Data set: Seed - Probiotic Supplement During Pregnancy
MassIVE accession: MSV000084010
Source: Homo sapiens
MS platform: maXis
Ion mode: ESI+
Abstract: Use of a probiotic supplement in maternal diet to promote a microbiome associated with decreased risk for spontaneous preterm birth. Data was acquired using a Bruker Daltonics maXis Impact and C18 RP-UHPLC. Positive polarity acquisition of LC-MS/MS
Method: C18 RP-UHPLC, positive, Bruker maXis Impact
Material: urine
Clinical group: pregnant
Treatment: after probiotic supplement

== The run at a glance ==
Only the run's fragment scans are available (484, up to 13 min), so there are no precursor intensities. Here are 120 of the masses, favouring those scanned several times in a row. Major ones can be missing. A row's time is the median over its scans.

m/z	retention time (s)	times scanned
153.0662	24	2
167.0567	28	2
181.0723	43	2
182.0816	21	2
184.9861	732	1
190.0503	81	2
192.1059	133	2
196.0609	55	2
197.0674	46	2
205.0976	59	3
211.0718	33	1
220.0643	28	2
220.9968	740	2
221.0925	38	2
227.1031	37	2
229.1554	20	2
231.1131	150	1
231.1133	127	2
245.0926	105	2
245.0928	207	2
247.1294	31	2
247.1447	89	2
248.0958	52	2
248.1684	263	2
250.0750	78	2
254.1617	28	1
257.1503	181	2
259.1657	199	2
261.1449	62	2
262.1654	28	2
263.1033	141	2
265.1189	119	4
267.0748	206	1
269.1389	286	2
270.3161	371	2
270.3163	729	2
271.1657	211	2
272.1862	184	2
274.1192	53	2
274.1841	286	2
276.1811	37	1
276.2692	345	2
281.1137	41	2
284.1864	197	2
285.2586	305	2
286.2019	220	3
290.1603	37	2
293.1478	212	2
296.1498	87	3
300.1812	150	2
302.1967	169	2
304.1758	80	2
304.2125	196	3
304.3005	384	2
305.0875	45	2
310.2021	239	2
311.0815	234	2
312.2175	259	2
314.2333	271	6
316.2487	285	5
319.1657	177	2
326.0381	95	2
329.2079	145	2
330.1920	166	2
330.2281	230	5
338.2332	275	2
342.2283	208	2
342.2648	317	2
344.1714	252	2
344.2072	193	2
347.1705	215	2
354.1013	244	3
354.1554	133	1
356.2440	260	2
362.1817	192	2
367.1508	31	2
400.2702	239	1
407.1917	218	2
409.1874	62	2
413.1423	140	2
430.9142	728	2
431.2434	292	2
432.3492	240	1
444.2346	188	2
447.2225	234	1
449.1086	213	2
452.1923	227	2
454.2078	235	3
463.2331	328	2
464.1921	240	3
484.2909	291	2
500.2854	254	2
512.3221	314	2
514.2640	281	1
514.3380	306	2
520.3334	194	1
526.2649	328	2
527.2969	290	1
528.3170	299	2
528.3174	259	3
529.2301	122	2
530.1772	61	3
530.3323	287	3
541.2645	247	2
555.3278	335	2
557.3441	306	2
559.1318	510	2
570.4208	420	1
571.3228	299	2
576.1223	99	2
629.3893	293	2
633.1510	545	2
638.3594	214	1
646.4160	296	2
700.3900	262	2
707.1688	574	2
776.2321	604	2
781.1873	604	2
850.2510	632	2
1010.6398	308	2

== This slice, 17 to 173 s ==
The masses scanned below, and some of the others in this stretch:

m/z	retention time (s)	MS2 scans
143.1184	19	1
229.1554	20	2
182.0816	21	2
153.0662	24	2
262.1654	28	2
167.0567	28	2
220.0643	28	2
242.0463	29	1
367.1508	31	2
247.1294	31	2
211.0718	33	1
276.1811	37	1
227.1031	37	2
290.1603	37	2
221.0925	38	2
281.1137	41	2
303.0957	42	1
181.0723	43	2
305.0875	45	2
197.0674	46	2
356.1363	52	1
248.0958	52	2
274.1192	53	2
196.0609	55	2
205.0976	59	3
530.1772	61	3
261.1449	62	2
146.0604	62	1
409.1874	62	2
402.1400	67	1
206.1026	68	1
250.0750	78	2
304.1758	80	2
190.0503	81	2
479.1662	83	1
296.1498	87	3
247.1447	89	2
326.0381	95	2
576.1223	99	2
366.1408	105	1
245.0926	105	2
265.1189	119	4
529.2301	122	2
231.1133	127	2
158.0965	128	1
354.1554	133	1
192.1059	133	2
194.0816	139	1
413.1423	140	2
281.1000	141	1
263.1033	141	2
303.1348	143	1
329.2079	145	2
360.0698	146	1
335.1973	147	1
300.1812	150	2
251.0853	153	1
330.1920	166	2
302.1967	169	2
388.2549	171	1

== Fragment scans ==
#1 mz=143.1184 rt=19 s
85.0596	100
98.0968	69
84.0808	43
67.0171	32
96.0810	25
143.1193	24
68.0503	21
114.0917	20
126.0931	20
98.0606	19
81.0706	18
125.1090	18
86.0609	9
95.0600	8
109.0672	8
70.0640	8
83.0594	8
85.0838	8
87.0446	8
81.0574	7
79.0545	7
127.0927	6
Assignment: The ion is C7H15N2O+. (p = 0.99).
Fragment ions:
- m/z 67.0171 C4H3O+
- m/z 68.0503 C4H6N+
- m/z 79.0545 C6H7+
- m/z 81.0706 C6H9+
- m/z 84.0808 C5H10N+
- m/z 95.0600 C5H7N2+
- m/z 96.0810 C6H10N+
- m/z 98.0606 C5H8NO+
- m/z 98.0968 C6H12N+
- m/z 114.0917 C6H12NO+
- m/z 143.1193 C7H15N2O+ precursor

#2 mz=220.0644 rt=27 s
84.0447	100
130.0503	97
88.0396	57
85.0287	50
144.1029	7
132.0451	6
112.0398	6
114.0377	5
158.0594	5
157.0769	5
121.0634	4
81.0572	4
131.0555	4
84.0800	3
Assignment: Ion C8H14NO4S+, likely [M+H]+ of C8H13NO4S; structure open. (p = 0.98).
Fragment ions:
- m/z 84.0447 C4H6NO+
- m/z 85.0287 C4H5O2+
- m/z 88.0396 C3H6NO2+
- m/z 112.0398 C5H6NO2+
- m/z 114.0377 C5H8NS+
- m/z 130.0503 C5H8NO3+
- m/z 132.0451 C8H6NO+
- m/z 144.1029 C7H14NO2+

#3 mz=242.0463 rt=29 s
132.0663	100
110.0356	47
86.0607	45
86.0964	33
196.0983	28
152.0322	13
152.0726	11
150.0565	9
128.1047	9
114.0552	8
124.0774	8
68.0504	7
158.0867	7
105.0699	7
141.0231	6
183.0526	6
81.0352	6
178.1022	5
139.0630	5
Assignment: Comes out with scan 2, and together they fit one molecule, C8H13NO4S, as [M+H]+ there and [M+Na]+ here. That would make the ion C8H13NNaO4S+.
Fragment ions:
- m/z 68.0504 C4H6N+
- m/z 86.0607 C4H8NO+
- m/z 86.0964 C5H12N+
- m/z 105.0699 C8H9+
- m/z 110.0356 C6H6O2+•
- m/z 114.0552 C5H8NO2+
- m/z 132.0663 C5H10NO3+
- m/z 152.0322 C5H7NNaO3+

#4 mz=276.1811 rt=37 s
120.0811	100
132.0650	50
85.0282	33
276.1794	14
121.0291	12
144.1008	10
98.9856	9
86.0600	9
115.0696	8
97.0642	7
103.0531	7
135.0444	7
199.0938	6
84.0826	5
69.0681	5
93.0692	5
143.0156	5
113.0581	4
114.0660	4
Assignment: Probably CAR 6:0;O, C13H25NO5, as [M+H]+. (p = 0.70).
Fragment ions:
- m/z 85.0282 C4H5O2+
- m/z 86.0600 C4H8NO+
- m/z 93.0692 C7H9+
- m/z 97.0642 C6H9O+
- m/z 120.0811 C8H10N+
- m/z 121.0291 C7H5O2+
- m/z 132.0650 C5H10NO3+
- m/z 135.0444 C8H7O2+
- m/z 276.1794 C13H26NO5+ precursor

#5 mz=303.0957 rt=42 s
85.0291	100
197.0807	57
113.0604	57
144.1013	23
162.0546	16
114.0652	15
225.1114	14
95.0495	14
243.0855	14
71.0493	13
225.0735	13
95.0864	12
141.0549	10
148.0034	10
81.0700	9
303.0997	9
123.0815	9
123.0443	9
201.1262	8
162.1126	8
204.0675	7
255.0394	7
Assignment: Ion C13H16N2NaO5+, likely [M+Na]+ of C13H16N2O5; structure open. (p = 0.92). Class: Carboxylic acids and derivatives. This ion alone may not settle the call.
Fragment ions:
- m/z 71.0493 C4H7O+
- m/z 81.0700 C6H9+
- m/z 85.0291 C4H5O2+
- m/z 95.0495 C6H7O+
- m/z 95.0864 C7H11+
- m/z 113.0604 C6H9O2+
- m/z 123.0443 C7H7O2+
- m/z 123.0815 C8H11O+
- m/z 141.0549 C7H9O3+
- m/z 144.1013 C7H14NO2+
- m/z 162.0546 C9H8NO2+
- m/z 197.0807 C10H13O4+
- m/z 225.0735 C9H14NaO5+

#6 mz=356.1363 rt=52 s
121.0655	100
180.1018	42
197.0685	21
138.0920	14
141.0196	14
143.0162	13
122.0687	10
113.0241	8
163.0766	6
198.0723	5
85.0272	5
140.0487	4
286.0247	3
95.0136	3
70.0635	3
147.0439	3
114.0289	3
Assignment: Ion C16H22NO8+, likely [M+H]+ of C16H21NO8; structure open. (p = 0.95). Class: Organooxygen compounds.
Ranked candidates for C16H21NO8 [M+H]+:
- CC(=O)NCCc1ccc(OC2OC(C(=O)O)C(O)C(O)C2O)cc1 (in silico): 0.21
- not listed: 0.79
Fragment ions:
- m/z 113.0241 C5H5O3+
- m/z 121.0655 C8H9O+
- m/z 138.0920 C8H12NO+
- m/z 163.0766 C10H11O2+
- m/z 180.1018 C10H14NO2+
- m/z 197.0685 C9H11NO4+•

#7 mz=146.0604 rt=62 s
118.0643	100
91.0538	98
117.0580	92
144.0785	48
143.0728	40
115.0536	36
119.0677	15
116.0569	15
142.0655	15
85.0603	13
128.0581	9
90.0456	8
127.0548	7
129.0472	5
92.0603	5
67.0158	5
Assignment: The ion is C9H8NO+. Possibly formed in the source.

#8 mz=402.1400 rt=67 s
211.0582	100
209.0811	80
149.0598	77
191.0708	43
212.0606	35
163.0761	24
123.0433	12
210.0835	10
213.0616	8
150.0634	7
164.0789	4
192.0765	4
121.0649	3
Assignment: Ion C17H24NO10+, likely [M+NH4]+ of C17H20O10; structure open. This scan alone may not settle the call. (p = 0.88).
Ranked candidates for C17H20O10 [M+NH4]+:
- O=C1CCC(Cc2ccc(O)c(OC3OC(C(=O)O)C(O)C(O)C3O)c2)O1: 0.14
- O=C1CCC(Cc2ccc(OC3OC(C(=O)O)C(O)C(O)C3O)c(O)c2)O1: 0.08
- not listed: 0.78
Fragment ions:
- m/z 149.0598 C9H9O2+
- m/z 163.0761 C10H11O2+
- m/z 191.0708 C11H11O3+
- m/z 209.0811 C11H13O4+

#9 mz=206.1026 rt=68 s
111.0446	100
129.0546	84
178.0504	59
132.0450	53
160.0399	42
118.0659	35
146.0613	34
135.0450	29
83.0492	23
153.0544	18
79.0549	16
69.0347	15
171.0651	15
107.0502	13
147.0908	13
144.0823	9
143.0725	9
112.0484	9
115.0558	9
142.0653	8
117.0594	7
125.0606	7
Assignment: Ion C8H16NO5+, likely [M+NH4]+ of C8H12O5; structure open. (p = 0.94).
Ranked candidates for C8H12O5 [M+NH4]+:
- 2-[(2S,5R)-5-(carboxymethyl)oxolan-2-yl]acetic acid, O=C(O)CC1CCC(CC(=O)O)O1: 0.14
- not listed: 0.86
Fragment ions:
- m/z 79.0549 C6H7+
- m/z 83.0492 C5H7O+
- m/z 107.0502 C7H7O+
- m/z 111.0446 C6H7O2+
- m/z 125.0606 C7H9O2+
- m/z 129.0546 C6H9O3+
- m/z 135.0450 C8H7O2+
- m/z 153.0544 C8H9O3+
- m/z 171.0651 C8H11O4+

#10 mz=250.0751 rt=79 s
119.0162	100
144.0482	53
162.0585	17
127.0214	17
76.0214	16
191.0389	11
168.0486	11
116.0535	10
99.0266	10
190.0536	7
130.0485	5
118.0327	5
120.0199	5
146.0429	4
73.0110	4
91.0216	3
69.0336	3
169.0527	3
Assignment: Ion C9H16NO5S+, likely [M+H]+ of C9H15NO5S; structure open. (p = 1.00). Class: Carboxylic acids and derivatives.
Ranked candidates for C9H15NO5S [M+H]+:
- CC(=O)NC(CSCC(C)C(=O)O)C(=O)O: 0.26
- 2-(2-acetamido-2-carboxyethyl)sulfanylbutanoic acid, CCC(SCC(NC(C)=O)C(=O)O)C(=O)O: 0.03
- CC(=O)NC(CSCCCC(=O)O)C(=O)O (in silico): 0.03
- not listed: 0.68
Fragment ions:
- m/z 76.0214 C2H6NS+
- m/z 99.0266 C5H7S+
- m/z 116.0535 C5H10NS+
- m/z 118.0327 C4H8NOS+
- m/z 119.0162 C4H7O2S+
- m/z 127.0214 C6H7OS+
- m/z 144.0482 C6H10NOS+
- m/z 162.0585 C6H12NO2S+
- m/z 168.0486 C8H10NOS+
- m/z 190.0536 C7H12NO3S+

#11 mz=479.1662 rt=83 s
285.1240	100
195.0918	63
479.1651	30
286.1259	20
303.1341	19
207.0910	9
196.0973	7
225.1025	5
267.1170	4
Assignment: Ion C22H27N2O10+, likely [M+H]+ of C22H26N2O10; structure open. (p = 0.94).
Ranked candidates for C22H26N2O10 [M+H]+:
- O=C(O)C1OC(OC(CC(O)C(O)CO)c2nccc3c2[nH]c2ccccc23)C(O)C(O)C1O (in silico): 0.14
- O=C(O)C1OC(OC(CC(O)c2nccc3c2[nH]c2ccccc23)C(O)CO)C(O)C(O)C1O (in silico): 0.06
- not listed: 0.80
Fragment ions:
- m/z 195.0918 C13H11N2+
- m/z 225.1025 C14H13N2O+
- m/z 267.1170 C21H15+
- m/z 285.1240 C16H17N2O3+
- m/z 303.1341 C16H19N2O4+
- m/z 479.1651 C22H27N2O10+ precursor

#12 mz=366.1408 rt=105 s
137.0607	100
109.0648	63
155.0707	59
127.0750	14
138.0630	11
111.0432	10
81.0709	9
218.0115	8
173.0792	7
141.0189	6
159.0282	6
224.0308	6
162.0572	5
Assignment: Ion C14H24NO10+, likely [M+NH4]+ of C14H20O10; structure open. (p = 0.71).
Fragment ions:
- m/z 81.0709 C6H9+
- m/z 109.0648 C7H9O+
- m/z 127.0750 C7H11O2+
- m/z 137.0607 C8H9O2+
- m/z 141.0189 C6H5O4+
- m/z 155.0707 C8H11O3+
- m/z 159.0282 C6H7O5+

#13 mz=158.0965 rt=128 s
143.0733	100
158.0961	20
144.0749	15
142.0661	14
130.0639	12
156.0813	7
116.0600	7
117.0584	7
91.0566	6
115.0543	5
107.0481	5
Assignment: The ion is C11H12N+. Possibly formed in the source. (p = 1.00).
Fragment ions:
- m/z 115.0543 C9H7+
- m/z 142.0661 C10H8N+
- m/z 143.0733 C10H9N+•
- m/z 158.0961 C11H12N+ precursor

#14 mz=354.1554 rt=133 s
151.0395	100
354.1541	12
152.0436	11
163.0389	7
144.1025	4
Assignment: The ion is C17H24NO7+. (p = 0.98).
Fragment ions:
- m/z 144.1025 C7H14NO2+
- m/z 151.0395 C8H7O3+
- m/z 163.0389 C9H7O3+
- m/z 354.1541 C17H24NO7+ precursor

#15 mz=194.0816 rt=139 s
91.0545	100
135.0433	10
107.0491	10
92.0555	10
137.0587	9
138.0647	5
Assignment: The ion is C10H12NO3+. (p = 1.00).
Fragment ions:
- m/z 91.0545 C7H7+
- m/z 107.0491 C7H7O+

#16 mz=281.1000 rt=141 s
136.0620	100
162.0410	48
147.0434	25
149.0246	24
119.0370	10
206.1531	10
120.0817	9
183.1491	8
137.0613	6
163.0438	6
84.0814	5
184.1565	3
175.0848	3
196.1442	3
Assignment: Ion C10H13N6O4+, likely [M+H]+ of C10H12N6O4; structure open. (p = 0.94).
Fragment ions:
- m/z 84.0814 C5H10N+
- m/z 119.0370 C7H5NO+•
- m/z 136.0620 C5H6N5+
- m/z 162.0410 C6H4N5O+

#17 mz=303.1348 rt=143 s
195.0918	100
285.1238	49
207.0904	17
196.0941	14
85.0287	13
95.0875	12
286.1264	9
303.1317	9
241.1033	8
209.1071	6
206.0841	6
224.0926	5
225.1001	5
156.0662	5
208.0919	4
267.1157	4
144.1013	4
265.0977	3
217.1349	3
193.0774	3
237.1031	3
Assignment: Tentatively Aspergillspin B, OCC(O)C(O)CC(O)c1nccc2c1[nH]c1ccccc12 (C16H18N2O4, [M+H]+). (p = 0.60). Class: Harmala alkaloids.
Ranked candidates for C16H18N2O4 [M+H]+:
- Aspergillspin B, OCC(O)C(O)CC(O)c1nccc2c1[nH]c1ccccc12: 0.60
- not listed: 0.40
Fragment ions:
- m/z 85.0287 C4H5O2+
- m/z 156.0662 C7H10NO3+
- m/z 195.0918 C13H11N2+
- m/z 207.0904 C11H13NO3+•
- m/z 209.1071 C14H13N2+
- m/z 224.0926 C11H14NO4+
- m/z 285.1238 C16H17N2O3+
- m/z 303.1317 C16H19N2O4+ precursor

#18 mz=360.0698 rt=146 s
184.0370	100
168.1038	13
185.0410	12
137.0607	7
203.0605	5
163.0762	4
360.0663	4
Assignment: Ion C15H15NNaO8+, likely [M+Na]+ of C15H15NO8; structure open. This ion alone may not settle the call. (p = 0.92).
Fragment ions:
- m/z 137.0607 C8H9O2+
- m/z 184.0370 C9H7NNaO2+
- m/z 360.0663 C15H15NNaO8+ precursor

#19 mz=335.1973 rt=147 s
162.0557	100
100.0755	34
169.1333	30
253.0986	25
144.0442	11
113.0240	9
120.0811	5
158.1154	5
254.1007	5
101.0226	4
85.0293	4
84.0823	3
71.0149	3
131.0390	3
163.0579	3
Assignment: The ion is C18H27N2O4+. (p = 0.96).
Fragment ions:
- m/z 100.0755 C5H10NO+
- m/z 101.0226 C4H5O3+
- m/z 113.0240 C5H5O3+
- m/z 120.0811 C8H10N+
- m/z 144.0442 C9H6NO+
- m/z 162.0557 C9H8NO2+
- m/z 169.1333 C9H17N2O+

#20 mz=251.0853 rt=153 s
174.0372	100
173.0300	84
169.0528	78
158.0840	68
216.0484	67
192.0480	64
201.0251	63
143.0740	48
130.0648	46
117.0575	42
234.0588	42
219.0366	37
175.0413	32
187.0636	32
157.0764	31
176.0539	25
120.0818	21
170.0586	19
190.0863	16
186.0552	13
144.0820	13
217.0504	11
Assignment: Formula C12H14N2O2S ([M+H]+), rings plus double bonds: 7. No structure assigned.
Fragment ions:
- m/z 117.0575 C8H7N+•
- m/z 120.0818 C8H10N+
- m/z 130.0648 C9H8N+
- m/z 143.0740 C10H9N+•
- m/z 144.0820 C10H10N+
- m/z 157.0764 C10H9N2+
- m/z 158.0840 C10H10N2+•
- m/z 169.0528 C11H7NO+•
- m/z 173.0300 C10H7NS+•
- m/z 174.0372 C10H8NS+
- m/z 176.0539 C10H10NS+
- m/z 186.0552 C11H8NO2+
- m/z 187.0636 C11H9NO2+•
- m/z 190.0863 C11H12NO2+
- m/z 192.0480 C10H10NOS+
- m/z 201.0251 C11H7NOS+•
- m/z 216.0484 C12H10NOS+
- m/z 234.0588 C12H12NO2S+

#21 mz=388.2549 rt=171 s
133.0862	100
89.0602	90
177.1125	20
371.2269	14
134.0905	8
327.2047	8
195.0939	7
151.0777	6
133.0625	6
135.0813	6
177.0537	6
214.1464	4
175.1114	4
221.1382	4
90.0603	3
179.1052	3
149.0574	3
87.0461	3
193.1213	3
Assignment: Best structure, with high confidence: Octaethylene glycol, OCCOCCOCCOCCOCCOCCOCCOCCO (C16H34O9, [M+NH4]+). (p = 0.90). Class: Organooxygen compounds.
Ranked candidates for C16H34O9 [M+NH4]+:
- Octaethylene glycol, OCCOCCOCCOCCOCCOCCOCCOCCO: 0.90
- not listed: 0.10
Fragment ions:
- m/z 89.0602 C4H9O2+ (*CCOCCO)
- m/z 133.0862 C6H13O3+ (*CCOCCOCCO)
- m/z 135.0813 C9H11O+
- m/z 175.1114 C12H15O+
- m/z 177.1125 C8H17O4+ (*CCOCCOCCOCCO)

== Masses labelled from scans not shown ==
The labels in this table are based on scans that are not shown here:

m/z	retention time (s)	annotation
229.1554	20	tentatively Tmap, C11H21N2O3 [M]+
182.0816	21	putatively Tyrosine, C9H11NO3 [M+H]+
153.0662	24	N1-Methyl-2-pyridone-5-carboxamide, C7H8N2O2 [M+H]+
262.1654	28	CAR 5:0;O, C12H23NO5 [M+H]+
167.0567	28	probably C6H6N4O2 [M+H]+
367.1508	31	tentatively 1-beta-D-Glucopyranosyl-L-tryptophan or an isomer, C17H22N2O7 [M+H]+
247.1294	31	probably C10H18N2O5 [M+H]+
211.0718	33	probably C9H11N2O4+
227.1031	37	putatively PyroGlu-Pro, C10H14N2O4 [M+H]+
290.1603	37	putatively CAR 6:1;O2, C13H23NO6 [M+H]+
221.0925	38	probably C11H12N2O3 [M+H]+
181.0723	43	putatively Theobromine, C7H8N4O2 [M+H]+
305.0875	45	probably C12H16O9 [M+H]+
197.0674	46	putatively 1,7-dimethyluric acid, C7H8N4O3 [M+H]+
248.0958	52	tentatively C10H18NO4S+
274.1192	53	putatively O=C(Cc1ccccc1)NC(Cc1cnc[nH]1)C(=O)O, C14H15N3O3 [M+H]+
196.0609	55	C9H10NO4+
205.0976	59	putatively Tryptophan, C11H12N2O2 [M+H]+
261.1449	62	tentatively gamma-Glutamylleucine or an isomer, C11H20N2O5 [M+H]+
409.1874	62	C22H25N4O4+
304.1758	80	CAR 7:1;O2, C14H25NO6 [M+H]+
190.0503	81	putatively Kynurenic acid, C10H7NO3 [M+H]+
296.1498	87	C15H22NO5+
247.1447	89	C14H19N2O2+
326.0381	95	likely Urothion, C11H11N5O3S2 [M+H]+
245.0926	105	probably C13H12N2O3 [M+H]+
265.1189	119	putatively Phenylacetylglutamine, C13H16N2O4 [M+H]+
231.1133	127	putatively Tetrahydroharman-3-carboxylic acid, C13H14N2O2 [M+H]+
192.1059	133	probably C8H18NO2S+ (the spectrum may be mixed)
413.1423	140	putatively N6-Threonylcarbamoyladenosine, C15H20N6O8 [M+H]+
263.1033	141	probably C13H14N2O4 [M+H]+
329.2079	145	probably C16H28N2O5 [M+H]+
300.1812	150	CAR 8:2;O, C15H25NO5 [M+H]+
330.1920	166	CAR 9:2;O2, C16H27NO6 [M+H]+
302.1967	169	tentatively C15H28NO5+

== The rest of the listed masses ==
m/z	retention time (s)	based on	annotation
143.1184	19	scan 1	C7H15N2O+
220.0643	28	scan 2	probably C8H13NO4S [M+H]+
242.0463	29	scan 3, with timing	probably [M+Na]+ of the molecule that gives 220.0643 (C8H13NO4S)
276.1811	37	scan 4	likely CAR 6:0;O, C13H25NO5 [M+H]+
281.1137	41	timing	probably [M+H]+ of the molecule that gives 303.0957 (C13H16N2O5)
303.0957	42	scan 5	probably C13H16N2O5 [M+Na]+
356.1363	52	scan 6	probably C16H21NO8 [M+H]+
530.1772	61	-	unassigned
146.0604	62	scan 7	probably C9H8NO+
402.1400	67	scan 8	probably C17H20O10 [M+NH4]+
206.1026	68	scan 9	probably C8H12O5 [M+NH4]+
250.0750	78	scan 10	probably C9H15NO5S [M+H]+
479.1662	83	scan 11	probably C22H26N2O10 [M+H]+
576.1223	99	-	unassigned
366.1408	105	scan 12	probably C14H20O10 [M+NH4]+
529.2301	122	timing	probably [2M+H]+ of the molecule that gives 265.1189 (putatively Phenylacetylglutamine)
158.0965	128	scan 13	C11H12N+
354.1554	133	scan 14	C17H24NO7+
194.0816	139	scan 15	C10H12NO3+
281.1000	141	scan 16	probably C10H12N6O4 [M+H]+
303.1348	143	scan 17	tentatively Aspergillspin B, C16H18N2O4 [M+H]+
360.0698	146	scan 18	probably C15H15NO8 [M+Na]+
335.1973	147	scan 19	C18H27N2O4+
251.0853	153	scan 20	probably C12H14N2O2S [M+H]+
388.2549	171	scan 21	Octaethylene glycol, C16H34O9 [M+NH4]+, usually a lab contaminant

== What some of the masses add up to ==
- At 28 s, 2 masses probably come from one molecule, C8H13NO4S: 220.0643 [M+H]+ and 242.0463 [M+Na]+.
- At 42 s, 2 masses probably come from one molecule, C13H16N2O5: 303.0957 [M+Na]+ and 281.1137 [M+H]+.
- At 119 s, 2 masses probably come from one molecule, putatively Phenylacetylglutamine (C13H16N2O4): 265.1189 [M+H]+ and 529.2301 [2M+H]+.